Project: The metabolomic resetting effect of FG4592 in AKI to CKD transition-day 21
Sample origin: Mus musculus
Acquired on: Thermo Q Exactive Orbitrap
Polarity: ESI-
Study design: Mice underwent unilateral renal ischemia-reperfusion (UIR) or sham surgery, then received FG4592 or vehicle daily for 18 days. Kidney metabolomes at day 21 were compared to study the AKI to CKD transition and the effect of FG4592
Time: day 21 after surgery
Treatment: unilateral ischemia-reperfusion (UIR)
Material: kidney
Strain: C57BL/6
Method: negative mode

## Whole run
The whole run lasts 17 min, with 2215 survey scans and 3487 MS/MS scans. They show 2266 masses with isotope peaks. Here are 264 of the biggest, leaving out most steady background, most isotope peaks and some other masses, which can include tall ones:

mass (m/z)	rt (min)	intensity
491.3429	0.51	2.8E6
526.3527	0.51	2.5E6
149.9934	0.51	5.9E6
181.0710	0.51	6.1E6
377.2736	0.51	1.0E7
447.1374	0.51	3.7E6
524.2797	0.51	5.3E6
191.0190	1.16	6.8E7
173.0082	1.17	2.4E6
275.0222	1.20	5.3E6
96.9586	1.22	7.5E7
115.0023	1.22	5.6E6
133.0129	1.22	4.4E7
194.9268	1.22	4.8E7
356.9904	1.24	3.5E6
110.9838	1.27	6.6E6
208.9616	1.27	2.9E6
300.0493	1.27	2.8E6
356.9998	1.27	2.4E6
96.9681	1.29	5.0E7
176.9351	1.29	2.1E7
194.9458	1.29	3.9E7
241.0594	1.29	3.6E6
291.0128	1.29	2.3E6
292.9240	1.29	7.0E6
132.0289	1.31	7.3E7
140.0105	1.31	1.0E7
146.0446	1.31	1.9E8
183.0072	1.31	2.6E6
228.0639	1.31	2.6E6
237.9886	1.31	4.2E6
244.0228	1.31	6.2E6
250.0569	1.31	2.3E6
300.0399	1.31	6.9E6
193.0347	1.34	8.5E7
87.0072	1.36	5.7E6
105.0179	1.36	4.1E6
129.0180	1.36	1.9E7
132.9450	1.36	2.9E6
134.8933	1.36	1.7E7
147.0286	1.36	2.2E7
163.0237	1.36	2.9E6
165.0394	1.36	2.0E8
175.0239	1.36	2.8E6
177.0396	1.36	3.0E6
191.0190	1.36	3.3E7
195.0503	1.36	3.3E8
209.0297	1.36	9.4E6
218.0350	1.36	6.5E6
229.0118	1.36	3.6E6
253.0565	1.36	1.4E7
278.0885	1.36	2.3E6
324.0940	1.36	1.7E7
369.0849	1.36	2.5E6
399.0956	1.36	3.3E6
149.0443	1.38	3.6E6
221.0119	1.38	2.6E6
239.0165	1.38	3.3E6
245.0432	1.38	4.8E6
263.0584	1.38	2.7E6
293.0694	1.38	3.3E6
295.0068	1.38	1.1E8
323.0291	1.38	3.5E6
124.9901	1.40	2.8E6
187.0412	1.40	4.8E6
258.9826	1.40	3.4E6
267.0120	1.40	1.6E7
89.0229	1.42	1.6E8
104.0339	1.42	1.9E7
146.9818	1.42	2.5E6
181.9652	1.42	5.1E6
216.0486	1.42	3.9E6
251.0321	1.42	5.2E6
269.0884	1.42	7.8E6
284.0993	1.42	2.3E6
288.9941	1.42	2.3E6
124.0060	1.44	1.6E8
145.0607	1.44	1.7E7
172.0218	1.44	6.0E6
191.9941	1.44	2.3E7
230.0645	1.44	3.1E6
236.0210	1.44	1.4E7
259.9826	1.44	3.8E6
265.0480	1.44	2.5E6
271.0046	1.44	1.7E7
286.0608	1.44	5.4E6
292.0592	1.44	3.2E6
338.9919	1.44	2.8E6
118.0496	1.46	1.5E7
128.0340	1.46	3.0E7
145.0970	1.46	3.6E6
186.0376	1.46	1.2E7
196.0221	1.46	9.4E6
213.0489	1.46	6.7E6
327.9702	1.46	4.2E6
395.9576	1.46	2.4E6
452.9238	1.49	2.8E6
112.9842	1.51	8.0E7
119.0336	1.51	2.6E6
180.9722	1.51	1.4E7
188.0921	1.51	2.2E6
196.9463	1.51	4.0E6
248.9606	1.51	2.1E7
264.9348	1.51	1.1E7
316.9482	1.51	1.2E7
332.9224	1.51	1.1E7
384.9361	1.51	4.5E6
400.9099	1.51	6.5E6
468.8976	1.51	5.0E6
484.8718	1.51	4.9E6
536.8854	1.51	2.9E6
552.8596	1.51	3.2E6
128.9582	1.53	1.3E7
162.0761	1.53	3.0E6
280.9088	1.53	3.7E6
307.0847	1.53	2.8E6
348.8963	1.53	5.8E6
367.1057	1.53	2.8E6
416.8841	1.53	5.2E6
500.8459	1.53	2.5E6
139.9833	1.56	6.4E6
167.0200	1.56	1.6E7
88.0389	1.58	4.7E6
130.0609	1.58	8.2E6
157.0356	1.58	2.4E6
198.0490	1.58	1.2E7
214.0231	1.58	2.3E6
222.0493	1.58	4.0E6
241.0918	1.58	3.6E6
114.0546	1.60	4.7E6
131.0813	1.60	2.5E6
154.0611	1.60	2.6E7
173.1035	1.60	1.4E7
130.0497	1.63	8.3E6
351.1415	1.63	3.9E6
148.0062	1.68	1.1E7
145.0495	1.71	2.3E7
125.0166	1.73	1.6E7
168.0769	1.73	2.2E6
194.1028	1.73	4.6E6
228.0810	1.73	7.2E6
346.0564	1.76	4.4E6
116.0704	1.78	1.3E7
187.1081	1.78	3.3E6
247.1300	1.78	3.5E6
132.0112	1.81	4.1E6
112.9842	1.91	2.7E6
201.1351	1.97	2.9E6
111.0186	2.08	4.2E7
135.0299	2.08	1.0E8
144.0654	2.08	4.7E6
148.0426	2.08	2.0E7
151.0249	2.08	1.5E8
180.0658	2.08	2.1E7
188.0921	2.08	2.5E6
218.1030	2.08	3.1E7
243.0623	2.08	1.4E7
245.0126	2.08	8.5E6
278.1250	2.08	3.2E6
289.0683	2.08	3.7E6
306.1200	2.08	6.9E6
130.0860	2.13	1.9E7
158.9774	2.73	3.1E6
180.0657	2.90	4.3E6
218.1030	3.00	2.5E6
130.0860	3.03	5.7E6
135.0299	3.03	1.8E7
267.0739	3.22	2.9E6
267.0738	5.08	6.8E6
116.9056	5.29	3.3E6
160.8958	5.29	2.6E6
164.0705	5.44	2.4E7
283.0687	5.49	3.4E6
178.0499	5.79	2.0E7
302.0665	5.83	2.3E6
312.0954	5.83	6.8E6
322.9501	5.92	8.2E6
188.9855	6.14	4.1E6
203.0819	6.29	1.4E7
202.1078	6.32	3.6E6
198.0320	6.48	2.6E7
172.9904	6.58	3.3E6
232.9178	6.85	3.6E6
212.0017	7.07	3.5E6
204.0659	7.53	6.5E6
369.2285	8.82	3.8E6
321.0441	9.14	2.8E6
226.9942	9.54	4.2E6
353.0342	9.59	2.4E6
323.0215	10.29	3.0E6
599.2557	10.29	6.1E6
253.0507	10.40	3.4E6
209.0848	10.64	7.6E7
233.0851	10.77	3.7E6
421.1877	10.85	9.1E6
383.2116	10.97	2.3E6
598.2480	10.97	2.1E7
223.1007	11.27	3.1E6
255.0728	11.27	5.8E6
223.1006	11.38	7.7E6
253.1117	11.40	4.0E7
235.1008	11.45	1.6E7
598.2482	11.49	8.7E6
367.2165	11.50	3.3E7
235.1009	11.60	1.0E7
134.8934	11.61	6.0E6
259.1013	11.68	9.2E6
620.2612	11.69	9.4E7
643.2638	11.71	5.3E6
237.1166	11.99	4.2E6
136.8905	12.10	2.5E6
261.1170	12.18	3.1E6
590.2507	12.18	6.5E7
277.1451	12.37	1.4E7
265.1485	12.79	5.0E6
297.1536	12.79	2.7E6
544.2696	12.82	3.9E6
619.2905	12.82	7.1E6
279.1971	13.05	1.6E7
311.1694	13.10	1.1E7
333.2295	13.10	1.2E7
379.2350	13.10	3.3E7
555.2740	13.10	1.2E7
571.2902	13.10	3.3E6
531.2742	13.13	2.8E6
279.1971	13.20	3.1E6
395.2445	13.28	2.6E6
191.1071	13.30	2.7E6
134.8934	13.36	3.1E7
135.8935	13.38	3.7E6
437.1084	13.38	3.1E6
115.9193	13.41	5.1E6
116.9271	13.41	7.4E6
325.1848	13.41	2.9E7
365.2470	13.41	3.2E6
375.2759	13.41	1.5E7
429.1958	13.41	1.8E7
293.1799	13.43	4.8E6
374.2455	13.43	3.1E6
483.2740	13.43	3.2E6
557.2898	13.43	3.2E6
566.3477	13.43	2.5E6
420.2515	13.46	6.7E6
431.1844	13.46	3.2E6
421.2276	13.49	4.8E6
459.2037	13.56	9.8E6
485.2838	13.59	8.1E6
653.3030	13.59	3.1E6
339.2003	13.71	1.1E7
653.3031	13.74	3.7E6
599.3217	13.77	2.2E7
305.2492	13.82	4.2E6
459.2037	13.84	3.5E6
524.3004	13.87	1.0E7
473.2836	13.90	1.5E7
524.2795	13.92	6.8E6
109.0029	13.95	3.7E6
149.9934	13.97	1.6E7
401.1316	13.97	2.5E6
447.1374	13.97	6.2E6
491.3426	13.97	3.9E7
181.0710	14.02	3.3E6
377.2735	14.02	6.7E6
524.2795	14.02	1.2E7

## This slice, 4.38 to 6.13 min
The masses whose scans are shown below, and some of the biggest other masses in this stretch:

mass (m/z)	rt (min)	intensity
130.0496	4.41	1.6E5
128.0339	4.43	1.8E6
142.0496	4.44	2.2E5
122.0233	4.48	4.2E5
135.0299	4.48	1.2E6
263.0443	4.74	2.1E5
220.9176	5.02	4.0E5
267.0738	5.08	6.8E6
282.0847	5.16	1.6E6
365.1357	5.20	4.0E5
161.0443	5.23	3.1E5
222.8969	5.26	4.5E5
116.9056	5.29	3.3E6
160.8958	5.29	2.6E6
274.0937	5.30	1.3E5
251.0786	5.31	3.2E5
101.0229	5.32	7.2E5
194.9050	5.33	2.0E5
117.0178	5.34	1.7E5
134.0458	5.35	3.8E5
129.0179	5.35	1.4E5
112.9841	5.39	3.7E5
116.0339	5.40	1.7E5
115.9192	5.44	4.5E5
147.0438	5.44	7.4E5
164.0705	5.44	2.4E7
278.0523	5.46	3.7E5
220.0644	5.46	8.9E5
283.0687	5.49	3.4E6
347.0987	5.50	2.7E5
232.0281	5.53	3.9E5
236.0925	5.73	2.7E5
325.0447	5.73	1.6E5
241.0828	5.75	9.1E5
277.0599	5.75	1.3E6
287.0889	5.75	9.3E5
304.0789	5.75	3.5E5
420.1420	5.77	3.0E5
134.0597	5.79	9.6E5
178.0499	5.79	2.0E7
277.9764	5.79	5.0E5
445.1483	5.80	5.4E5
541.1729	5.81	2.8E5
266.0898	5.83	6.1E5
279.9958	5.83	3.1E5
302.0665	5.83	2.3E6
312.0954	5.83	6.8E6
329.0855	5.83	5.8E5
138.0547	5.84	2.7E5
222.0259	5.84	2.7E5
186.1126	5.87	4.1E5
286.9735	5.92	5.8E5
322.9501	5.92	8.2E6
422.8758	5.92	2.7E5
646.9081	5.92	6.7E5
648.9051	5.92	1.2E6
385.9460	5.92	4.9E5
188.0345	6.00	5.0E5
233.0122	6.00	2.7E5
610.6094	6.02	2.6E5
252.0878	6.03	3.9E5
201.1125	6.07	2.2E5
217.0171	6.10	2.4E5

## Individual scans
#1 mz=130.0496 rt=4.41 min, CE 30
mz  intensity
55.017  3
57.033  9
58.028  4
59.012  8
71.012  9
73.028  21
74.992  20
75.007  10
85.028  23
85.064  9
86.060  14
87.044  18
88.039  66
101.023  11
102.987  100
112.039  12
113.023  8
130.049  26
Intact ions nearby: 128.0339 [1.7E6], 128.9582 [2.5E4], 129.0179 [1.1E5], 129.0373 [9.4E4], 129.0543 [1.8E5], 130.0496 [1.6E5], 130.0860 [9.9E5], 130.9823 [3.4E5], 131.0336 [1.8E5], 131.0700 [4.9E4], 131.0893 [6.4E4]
C5H8NO3-; most likely C5H9NO3 as [M-H]-. No structure assigned. The spectrum may be mixed.
Peak assignments: m/z 130.049 C5H8NO3- precursor; m/z 113.023 C5H5O3- loss of NH3; m/z 112.039 C5H6NO2- loss of H2O; m/z 101.023 C4H5O3- loss of CH3N; m/z 88.039 C3H6NO2- loss of C2H2O; m/z 87.044 C4H7O2- loss of HNCO; m/z 86.060 C4H8NO- loss of CO2; m/z 85.028 C4H5O2- loss of CH3NO; m/z 75.007 C2H3O3- loss of C3H5N; m/z 73.028 C3H5O2- loss of C2H3NO; m/z 71.012 C3H3O2- loss of C2H5NO; m/z 59.012 C2H3O2- loss of C3H5NO; m/z 57.033 C3H5O- loss of C2H3NO2

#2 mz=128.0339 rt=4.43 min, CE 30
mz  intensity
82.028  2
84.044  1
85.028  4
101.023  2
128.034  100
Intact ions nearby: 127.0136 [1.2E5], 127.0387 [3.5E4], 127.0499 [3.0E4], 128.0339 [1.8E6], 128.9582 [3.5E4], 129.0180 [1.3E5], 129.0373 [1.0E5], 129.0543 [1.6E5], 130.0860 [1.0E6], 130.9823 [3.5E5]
Composition C5H6NO3-; not identified further. This scan alone may not settle the call.
Peak assignments: m/z 128.034 C5H6NO3- precursor; m/z 101.023 C4H5O3- loss of HCN; m/z 85.028 C4H5O2- loss of HNCO; m/z 84.044 C4H6NO- loss of CO2; m/z 82.028 C4H4NO- loss of CH2O2

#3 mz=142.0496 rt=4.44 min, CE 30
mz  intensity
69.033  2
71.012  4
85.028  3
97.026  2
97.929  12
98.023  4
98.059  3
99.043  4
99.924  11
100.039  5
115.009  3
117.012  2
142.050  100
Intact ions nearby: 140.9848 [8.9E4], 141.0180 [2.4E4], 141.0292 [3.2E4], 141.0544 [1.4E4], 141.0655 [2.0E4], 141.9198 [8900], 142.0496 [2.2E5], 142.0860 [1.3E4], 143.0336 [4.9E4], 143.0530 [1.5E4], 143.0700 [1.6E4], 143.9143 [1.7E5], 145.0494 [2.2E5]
Ion formula probably C6H8NO3-.

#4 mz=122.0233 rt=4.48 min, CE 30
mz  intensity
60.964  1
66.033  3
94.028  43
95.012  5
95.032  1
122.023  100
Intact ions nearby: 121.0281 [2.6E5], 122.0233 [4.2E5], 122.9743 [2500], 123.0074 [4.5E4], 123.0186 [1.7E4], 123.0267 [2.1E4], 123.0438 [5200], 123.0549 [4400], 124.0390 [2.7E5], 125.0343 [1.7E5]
C6H4NO2-; most likely C6H5NO2 as [M-H]-. No structure assigned.
Peak assignments: m/z 122.023 C6H4NO2- precursor; m/z 95.012 C5H3O2- loss of HCN; m/z 94.028 C5H4NO- loss of CO; m/z 66.033 C4H4N- loss of C2O2

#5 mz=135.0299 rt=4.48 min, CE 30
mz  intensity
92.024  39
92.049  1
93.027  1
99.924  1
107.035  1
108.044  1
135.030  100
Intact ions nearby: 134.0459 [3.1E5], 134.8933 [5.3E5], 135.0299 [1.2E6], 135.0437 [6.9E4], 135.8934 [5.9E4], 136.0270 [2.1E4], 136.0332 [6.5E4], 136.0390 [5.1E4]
Composition C5H3N4O-; not identified further. Class: Imidazopyrimidines. This scan alone may not settle the call.
Peak assignments: m/z 135.030 C5H3N4O- precursor; m/z 92.024 C4H2N3- loss of HNCO

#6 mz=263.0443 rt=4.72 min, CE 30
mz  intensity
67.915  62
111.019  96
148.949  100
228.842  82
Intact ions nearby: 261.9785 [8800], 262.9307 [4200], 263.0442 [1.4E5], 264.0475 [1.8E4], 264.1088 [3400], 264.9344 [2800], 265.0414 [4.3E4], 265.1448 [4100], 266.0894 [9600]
Reads as inorganic or metal-containing ion.

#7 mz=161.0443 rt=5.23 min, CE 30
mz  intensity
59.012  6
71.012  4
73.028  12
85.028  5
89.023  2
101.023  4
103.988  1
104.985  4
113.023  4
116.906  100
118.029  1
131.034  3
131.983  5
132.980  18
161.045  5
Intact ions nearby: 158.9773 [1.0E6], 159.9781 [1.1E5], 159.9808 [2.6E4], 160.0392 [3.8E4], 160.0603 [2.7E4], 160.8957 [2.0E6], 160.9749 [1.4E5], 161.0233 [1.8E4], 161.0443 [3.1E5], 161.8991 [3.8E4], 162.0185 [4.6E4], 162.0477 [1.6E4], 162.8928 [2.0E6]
Ion formula probably C6H9O5-. Much of the strong signal is not assigned to this ion. The spectrum may be mixed.

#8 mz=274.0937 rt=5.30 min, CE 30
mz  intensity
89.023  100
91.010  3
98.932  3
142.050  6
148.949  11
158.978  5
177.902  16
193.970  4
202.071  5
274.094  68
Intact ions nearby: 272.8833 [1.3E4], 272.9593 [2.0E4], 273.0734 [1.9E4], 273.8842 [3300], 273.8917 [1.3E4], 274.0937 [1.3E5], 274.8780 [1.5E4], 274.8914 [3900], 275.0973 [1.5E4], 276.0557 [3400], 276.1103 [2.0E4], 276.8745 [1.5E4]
Tentatively CC(O)=NC1C2OCC(O2)C(O)C1OC(C)C(=O)O (C11H17NO7, [M-H]-). This scan alone may not settle the call.
Chance of each structure for C11H17NO7 [M-H]-: CC(O)=NC1C2OCC(O2)C(O)C1OC(C)C(=O)O, p=57%; CC(=O)NC1C2COC(O2)C(O)C1OC(C)C(=O)O, p=5%; not listed, p=38%
Peak assignments: m/z 202.071 C8H12NO5- loss of C3H4O2; m/z 142.050 C6H8NO3-; m/z 89.023 C3H5O3-

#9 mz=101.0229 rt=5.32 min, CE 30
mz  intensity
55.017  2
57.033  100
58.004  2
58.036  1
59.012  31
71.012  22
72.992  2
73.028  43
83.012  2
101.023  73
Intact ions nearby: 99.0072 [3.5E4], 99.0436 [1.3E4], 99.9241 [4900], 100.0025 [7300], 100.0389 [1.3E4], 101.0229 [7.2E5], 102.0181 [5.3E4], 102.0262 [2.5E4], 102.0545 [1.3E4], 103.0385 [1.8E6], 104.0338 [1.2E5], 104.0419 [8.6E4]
Composition C4H5O3-; not identified further. This scan alone may not settle the call.
Peak assignments: m/z 101.023 C4H5O3- precursor; m/z 73.028 C3H5O2- loss of CO; m/z 71.012 C3H3O2- loss of CH2O; m/z 59.012 C2H3O2- loss of C2H2O; m/z 57.033 C3H5O- loss of CO2

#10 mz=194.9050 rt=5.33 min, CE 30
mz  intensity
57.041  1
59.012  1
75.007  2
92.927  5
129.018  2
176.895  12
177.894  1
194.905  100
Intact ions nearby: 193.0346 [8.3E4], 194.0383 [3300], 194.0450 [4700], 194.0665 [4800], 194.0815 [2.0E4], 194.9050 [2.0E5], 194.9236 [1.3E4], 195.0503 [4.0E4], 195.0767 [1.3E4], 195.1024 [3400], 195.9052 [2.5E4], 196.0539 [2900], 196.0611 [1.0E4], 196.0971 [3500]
Reads as inorganic or metal-containing ion.

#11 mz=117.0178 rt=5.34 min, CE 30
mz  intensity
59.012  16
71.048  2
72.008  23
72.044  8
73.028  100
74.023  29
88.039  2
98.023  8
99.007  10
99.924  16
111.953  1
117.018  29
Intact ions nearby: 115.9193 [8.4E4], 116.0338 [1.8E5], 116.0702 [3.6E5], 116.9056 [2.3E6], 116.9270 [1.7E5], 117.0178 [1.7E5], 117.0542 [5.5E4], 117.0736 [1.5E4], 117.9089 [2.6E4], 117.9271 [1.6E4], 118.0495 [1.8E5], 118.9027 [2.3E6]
Neutral losses: CO2 to 73.028. Tentative formulas, best first: C4H5O4-, score 0.81. Top candidate: [M-H]- of C4H6O4. Under C4H5O4-: assigned ions: 99.007 C4H3O3-, 73.028 C3H5O2-, 59.012 C2H3O2-. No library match. The spectrum may be mixed.

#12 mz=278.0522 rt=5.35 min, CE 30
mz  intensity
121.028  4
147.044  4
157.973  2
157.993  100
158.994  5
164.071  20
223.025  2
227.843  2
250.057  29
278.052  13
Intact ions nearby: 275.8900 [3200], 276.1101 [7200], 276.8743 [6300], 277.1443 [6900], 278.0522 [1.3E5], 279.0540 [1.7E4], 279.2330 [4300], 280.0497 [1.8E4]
Neutral losses: CO to 250.057. Tentative formulas, best first: C10H16NO4S2-, score 0.32; C8H13N3O6P-, score 0.14. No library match.

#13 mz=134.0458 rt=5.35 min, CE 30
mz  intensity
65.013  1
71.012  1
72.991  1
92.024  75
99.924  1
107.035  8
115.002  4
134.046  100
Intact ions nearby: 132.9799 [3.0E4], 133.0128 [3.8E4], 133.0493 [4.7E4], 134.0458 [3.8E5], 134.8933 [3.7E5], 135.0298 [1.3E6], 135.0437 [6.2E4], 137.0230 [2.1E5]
Neutral losses: HCN to 107.035. No formula scored well. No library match.

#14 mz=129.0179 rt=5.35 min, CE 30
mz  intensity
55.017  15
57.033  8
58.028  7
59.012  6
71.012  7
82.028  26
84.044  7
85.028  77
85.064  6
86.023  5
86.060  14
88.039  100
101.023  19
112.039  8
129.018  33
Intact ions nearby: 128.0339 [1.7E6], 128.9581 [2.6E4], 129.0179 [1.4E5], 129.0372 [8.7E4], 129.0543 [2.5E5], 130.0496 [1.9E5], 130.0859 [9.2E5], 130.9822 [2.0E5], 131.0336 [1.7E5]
Composition C5H5O4-; not identified further. The spectrum may be mixed.

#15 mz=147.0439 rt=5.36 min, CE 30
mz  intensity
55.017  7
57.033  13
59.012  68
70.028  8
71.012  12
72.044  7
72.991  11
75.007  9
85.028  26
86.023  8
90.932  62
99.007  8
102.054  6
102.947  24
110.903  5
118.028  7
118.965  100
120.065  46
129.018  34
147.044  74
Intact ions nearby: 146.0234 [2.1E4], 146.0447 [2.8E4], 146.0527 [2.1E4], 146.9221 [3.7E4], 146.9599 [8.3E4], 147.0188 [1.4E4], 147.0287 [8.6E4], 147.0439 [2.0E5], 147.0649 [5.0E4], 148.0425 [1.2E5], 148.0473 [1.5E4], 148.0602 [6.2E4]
Fragments with one fitting formula: 72.044 C3H6NO-, 70.028 C3H4NO-, 55.017 C3H3O-. No formula scored well. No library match. The spectrum may be mixed.

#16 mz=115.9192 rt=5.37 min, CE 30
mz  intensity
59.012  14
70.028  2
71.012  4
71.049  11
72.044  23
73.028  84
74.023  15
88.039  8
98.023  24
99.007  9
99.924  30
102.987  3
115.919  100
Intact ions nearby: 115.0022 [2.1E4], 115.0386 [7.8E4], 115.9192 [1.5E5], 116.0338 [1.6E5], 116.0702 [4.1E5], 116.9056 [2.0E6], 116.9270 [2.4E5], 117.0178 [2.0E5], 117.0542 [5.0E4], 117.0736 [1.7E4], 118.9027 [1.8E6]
No formula scored well. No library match. The spectrum may be mixed.

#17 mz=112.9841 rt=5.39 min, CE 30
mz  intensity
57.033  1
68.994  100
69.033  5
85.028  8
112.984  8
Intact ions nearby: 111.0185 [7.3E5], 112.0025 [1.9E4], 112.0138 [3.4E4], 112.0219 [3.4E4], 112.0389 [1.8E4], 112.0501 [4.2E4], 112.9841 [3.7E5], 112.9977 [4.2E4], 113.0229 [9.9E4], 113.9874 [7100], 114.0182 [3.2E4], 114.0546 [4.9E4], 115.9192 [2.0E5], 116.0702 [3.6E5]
[M-H]- of C2HF3O2, probably Trifluoroacetic acid, O=C(O)C(F)(F)F. Class: Carboxylic acids and derivatives.
Chance of each structure for C2HF3O2 [M-H]-: Trifluoroacetic acid, O=C(O)C(F)(F)F, p=82%; not listed, p=18%
Peak assignments: m/z 112.984 C2F3O2- precursor; m/z 68.994 CF3- loss of CO2

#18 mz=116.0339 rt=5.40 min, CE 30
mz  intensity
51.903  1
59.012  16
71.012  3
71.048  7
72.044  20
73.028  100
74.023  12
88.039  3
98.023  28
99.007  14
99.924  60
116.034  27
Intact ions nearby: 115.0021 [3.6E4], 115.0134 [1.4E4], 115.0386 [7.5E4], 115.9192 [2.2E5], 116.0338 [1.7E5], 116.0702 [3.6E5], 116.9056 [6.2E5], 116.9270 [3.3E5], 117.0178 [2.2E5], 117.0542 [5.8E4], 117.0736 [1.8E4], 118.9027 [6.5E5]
Composition C4H6NO3-; not identified further. This scan alone may not settle the call. The spectrum may be mixed.
Peak assignments: m/z 116.034 C4H6NO3- precursor; m/z 99.007 C4H3O3- loss of NH3; m/z 98.023 C4H4NO2- loss of H2O; m/z 74.023 C2H4NO2- loss of C2H2O; m/z 73.028 C3H5O2- loss of HNCO; m/z 72.044 C3H6NO- loss of CO2; m/z 59.012 C2H3O2- loss of C2H3NO

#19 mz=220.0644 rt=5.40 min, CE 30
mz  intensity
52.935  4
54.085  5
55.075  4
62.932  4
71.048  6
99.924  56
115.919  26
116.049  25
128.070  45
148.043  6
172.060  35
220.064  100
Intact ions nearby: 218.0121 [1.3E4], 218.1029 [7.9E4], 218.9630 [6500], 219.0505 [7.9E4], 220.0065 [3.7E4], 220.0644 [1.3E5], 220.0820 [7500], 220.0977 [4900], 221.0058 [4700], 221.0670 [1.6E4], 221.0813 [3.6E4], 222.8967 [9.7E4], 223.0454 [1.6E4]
C8H14NO4S-; most likely C8H15NO4S as [M-H]-. No structure assigned. This scan alone may not settle the call.
Chance of each structure for C8H15NO4S [M-H]-: 2-(1-carboxyethylamino)-4-methylsulfanylbutanoic acid, CSCCC(NC(C)C(=O)O)C(=O)O, p=19%; N-lactoyl-Methionine, CSCCC(NC(=O)C(C)O)C(=O)O, p=7%; not listed, p=74%
Peak assignments: m/z 220.064 C8H14NO4S- precursor; m/z 172.060 C7H10NO4- loss of CH4S; m/z 148.043 C5H10NO2S- loss of C3H4O2; m/z 128.070 C6H10NO2- loss of C2H4O2S; m/z 116.049 C8H6N-; m/z 71.048 C4H7O-

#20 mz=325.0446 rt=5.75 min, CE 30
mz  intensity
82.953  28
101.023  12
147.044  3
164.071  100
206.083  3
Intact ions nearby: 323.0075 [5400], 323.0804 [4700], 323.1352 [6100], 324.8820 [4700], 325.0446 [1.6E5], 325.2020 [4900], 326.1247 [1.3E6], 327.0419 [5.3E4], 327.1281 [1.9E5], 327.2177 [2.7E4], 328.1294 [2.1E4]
Tentative formulas, best first: C10H14ClN2O8-, score 0.13. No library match.

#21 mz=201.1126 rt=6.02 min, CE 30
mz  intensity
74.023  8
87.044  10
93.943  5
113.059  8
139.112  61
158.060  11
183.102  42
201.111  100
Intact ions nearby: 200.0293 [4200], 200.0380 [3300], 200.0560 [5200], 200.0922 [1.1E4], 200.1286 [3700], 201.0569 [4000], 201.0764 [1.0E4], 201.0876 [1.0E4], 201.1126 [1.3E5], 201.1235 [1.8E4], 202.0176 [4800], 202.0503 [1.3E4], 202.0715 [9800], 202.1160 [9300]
C10H17O4-; most likely C10H18O4 as [M-H]-. No structure assigned.
Chance of each structure for C10H18O4 [M-H]-: Sebacic acid, O=C(O)CCCCCCCCC(=O)O, p=49%; 4,5-dimethyloctanedioic acid, CC(CCC(=O)O)C(C)CCC(=O)O, p=5%; not listed, p=46%
Peak assignments: m/z 201.111 C10H17O4- precursor; m/z 183.102 C10H15O3- loss of H2O; m/z 139.112 C9H15O- loss of CH2O3; m/z 113.059 C6H9O2- loss of C4H8O2; m/z 87.044 C4H7O2-

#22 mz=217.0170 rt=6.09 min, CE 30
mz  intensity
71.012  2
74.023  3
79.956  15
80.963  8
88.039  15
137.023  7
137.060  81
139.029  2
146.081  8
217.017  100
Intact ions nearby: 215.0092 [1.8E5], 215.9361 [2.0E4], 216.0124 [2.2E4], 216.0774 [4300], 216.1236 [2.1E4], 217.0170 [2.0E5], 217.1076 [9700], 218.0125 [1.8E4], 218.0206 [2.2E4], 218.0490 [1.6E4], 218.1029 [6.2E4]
C8H9O5S-; most likely C8H10O5S as [M-H]-. No structure assigned.
Chance of each structure for C8H10O5S [M-H]-: 2-methoxy-4-methylphenol sulfate, COc1cc(C)ccc1OS(=O)(=O)O, p=12%; (5-ethyl-2-hydroxyphenyl)oxidanesulfonic acid, CCc1ccc(O)c(OS(=O)(=O)O)c1, p=10%; Tyrosol 4-sulfate, O=S(=O)(O)Oc1ccc(CCO)cc1, p=4%; (4-ethyl-2-hydroxyphenyl) hydrogen sulfate, CCc1ccc(OS(=O)(=O)O)c(O)c1 (in silico), p=3%; not listed, p=71%
Peak assignments: m/z 217.017 C8H9O5S- precursor; m/z 137.060 C8H9O2- loss of SO3; m/z 137.023 C7H5O3- loss of CH4O2S; m/z 80.963 HO3S-

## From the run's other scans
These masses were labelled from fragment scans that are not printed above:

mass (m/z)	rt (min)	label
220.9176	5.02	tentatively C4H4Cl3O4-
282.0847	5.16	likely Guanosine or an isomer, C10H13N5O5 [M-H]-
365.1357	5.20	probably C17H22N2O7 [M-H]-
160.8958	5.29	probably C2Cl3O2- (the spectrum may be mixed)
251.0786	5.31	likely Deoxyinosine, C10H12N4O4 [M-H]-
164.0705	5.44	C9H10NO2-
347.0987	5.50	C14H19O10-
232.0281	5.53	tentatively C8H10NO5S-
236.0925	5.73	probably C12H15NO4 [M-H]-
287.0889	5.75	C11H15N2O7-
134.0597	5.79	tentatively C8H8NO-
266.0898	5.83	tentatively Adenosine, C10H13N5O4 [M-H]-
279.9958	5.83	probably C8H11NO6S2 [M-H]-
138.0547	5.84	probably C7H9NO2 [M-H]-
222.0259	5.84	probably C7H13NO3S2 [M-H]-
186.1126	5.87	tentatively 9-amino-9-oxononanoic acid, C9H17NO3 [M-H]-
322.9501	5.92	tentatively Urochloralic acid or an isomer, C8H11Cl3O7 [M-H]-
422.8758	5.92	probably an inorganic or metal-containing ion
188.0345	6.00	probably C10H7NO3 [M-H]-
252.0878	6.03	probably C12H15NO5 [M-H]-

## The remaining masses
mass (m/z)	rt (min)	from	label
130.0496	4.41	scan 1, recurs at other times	probably C5H9NO3 [M-H]- (the spectrum may be mixed) (perhaps background, or a peak's tail)
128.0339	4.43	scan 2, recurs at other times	probably C5H6NO3- (perhaps background, or a peak's tail)
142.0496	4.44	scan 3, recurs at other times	tentatively C6H8NO3- (perhaps background, or a peak's tail)
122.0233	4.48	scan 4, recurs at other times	probably C6H5NO2 [M-H]- (perhaps background, or a peak's tail)
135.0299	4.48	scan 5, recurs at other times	probably C5H3N4O- (perhaps background, or a peak's tail)
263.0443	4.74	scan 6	probably an inorganic or metal-containing ion
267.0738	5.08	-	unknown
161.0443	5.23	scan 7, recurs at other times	tentatively C6H9O5- (the spectrum may be mixed) (perhaps background, or a peak's tail)
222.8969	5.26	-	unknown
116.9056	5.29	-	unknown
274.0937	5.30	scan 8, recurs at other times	tentatively CC(O)=NC1C2OCC(O2)C(O)C1OC(C)C(=O)O, C11H17NO7 [M-H]- (perhaps background, or a peak's tail)
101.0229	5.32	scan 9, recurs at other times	probably C4H5O3- (perhaps background, or a peak's tail)
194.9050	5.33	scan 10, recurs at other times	probably an inorganic or metal-containing ion (perhaps background, or a peak's tail)
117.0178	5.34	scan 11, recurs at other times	unknown (perhaps background, or a peak's tail)
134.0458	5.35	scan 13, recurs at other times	unknown (perhaps background, or a peak's tail)
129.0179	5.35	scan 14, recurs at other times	probably C5H5O4- (the spectrum may be mixed) (perhaps background, or a peak's tail)
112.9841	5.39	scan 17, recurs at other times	likely Trifluoroacetic acid, C2HF3O2 [M-H]-, usually a lab contaminant (perhaps background, or a peak's tail)
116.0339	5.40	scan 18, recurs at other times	probably C4H6NO3- (the spectrum may be mixed) (perhaps background, or a peak's tail)
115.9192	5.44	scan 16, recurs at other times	unknown (perhaps background, or a peak's tail)
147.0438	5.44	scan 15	unknown
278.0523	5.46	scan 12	unknown
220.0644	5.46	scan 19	probably C8H15NO4S [M-H]-
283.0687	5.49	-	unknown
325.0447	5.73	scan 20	unknown
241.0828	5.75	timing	probably [M-H]- of the molecule that gives 287.0889 (C10H14N2O5)
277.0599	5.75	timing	probably [M+Cl]- of the molecule that gives 287.0889 (C10H14N2O5)
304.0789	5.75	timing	probably [M-H+HCOONa]- of the molecule that gives 236.0925 (C12H15NO4)
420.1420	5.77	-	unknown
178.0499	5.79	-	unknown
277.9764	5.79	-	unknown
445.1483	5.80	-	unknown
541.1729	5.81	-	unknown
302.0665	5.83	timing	probably [M+Cl]- of the molecule that gives 266.0898 (tentatively Adenosine)
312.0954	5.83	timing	probably [M+HCOO]- of the molecule that gives 266.0898 (tentatively Adenosine)
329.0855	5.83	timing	probably [M+NO3]- of the molecule that gives 266.0898 (tentatively Adenosine)
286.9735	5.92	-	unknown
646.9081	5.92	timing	probably [2M-H]- of the molecule that gives 322.9501 (tentatively Urochloralic acid or an isomer)
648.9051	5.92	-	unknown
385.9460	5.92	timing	probably [M+NO3]- of the molecule that gives 322.9501 (tentatively Urochloralic acid or an isomer)
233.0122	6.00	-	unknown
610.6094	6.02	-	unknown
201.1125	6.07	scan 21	probably C10H18O4 [M-H]-
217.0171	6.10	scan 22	probably C8H10O5S [M-H]-

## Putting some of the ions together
- At 5.73 min, 2 masses probably come from one molecule, C12H15NO4: 236.0925 [M-H]- and 304.0789 [M-H+HCOONa]-.
- At 5.75 min, 3 masses probably come from one molecule, C10H14N2O5: 287.0889 [M+HCOO]-, 241.0828 [M-H]- and 277.0599 [M+Cl]-.
- At 5.83 min, 4 masses probably come from one molecule, tentatively Adenosine (C10H13N5O4): 266.0898 [M-H]-, 312.0954 [M+HCOO]-, 302.0665 [M+Cl]- and 329.0855 [M+NO3]-.
- At 5.92 min, 3 masses probably come from one molecule, tentatively Urochloralic acid or an isomer (C8H11Cl3O7): 322.9501 [M-H]-, 385.9460 [M+NO3]- and 646.9081 [2M-H]-.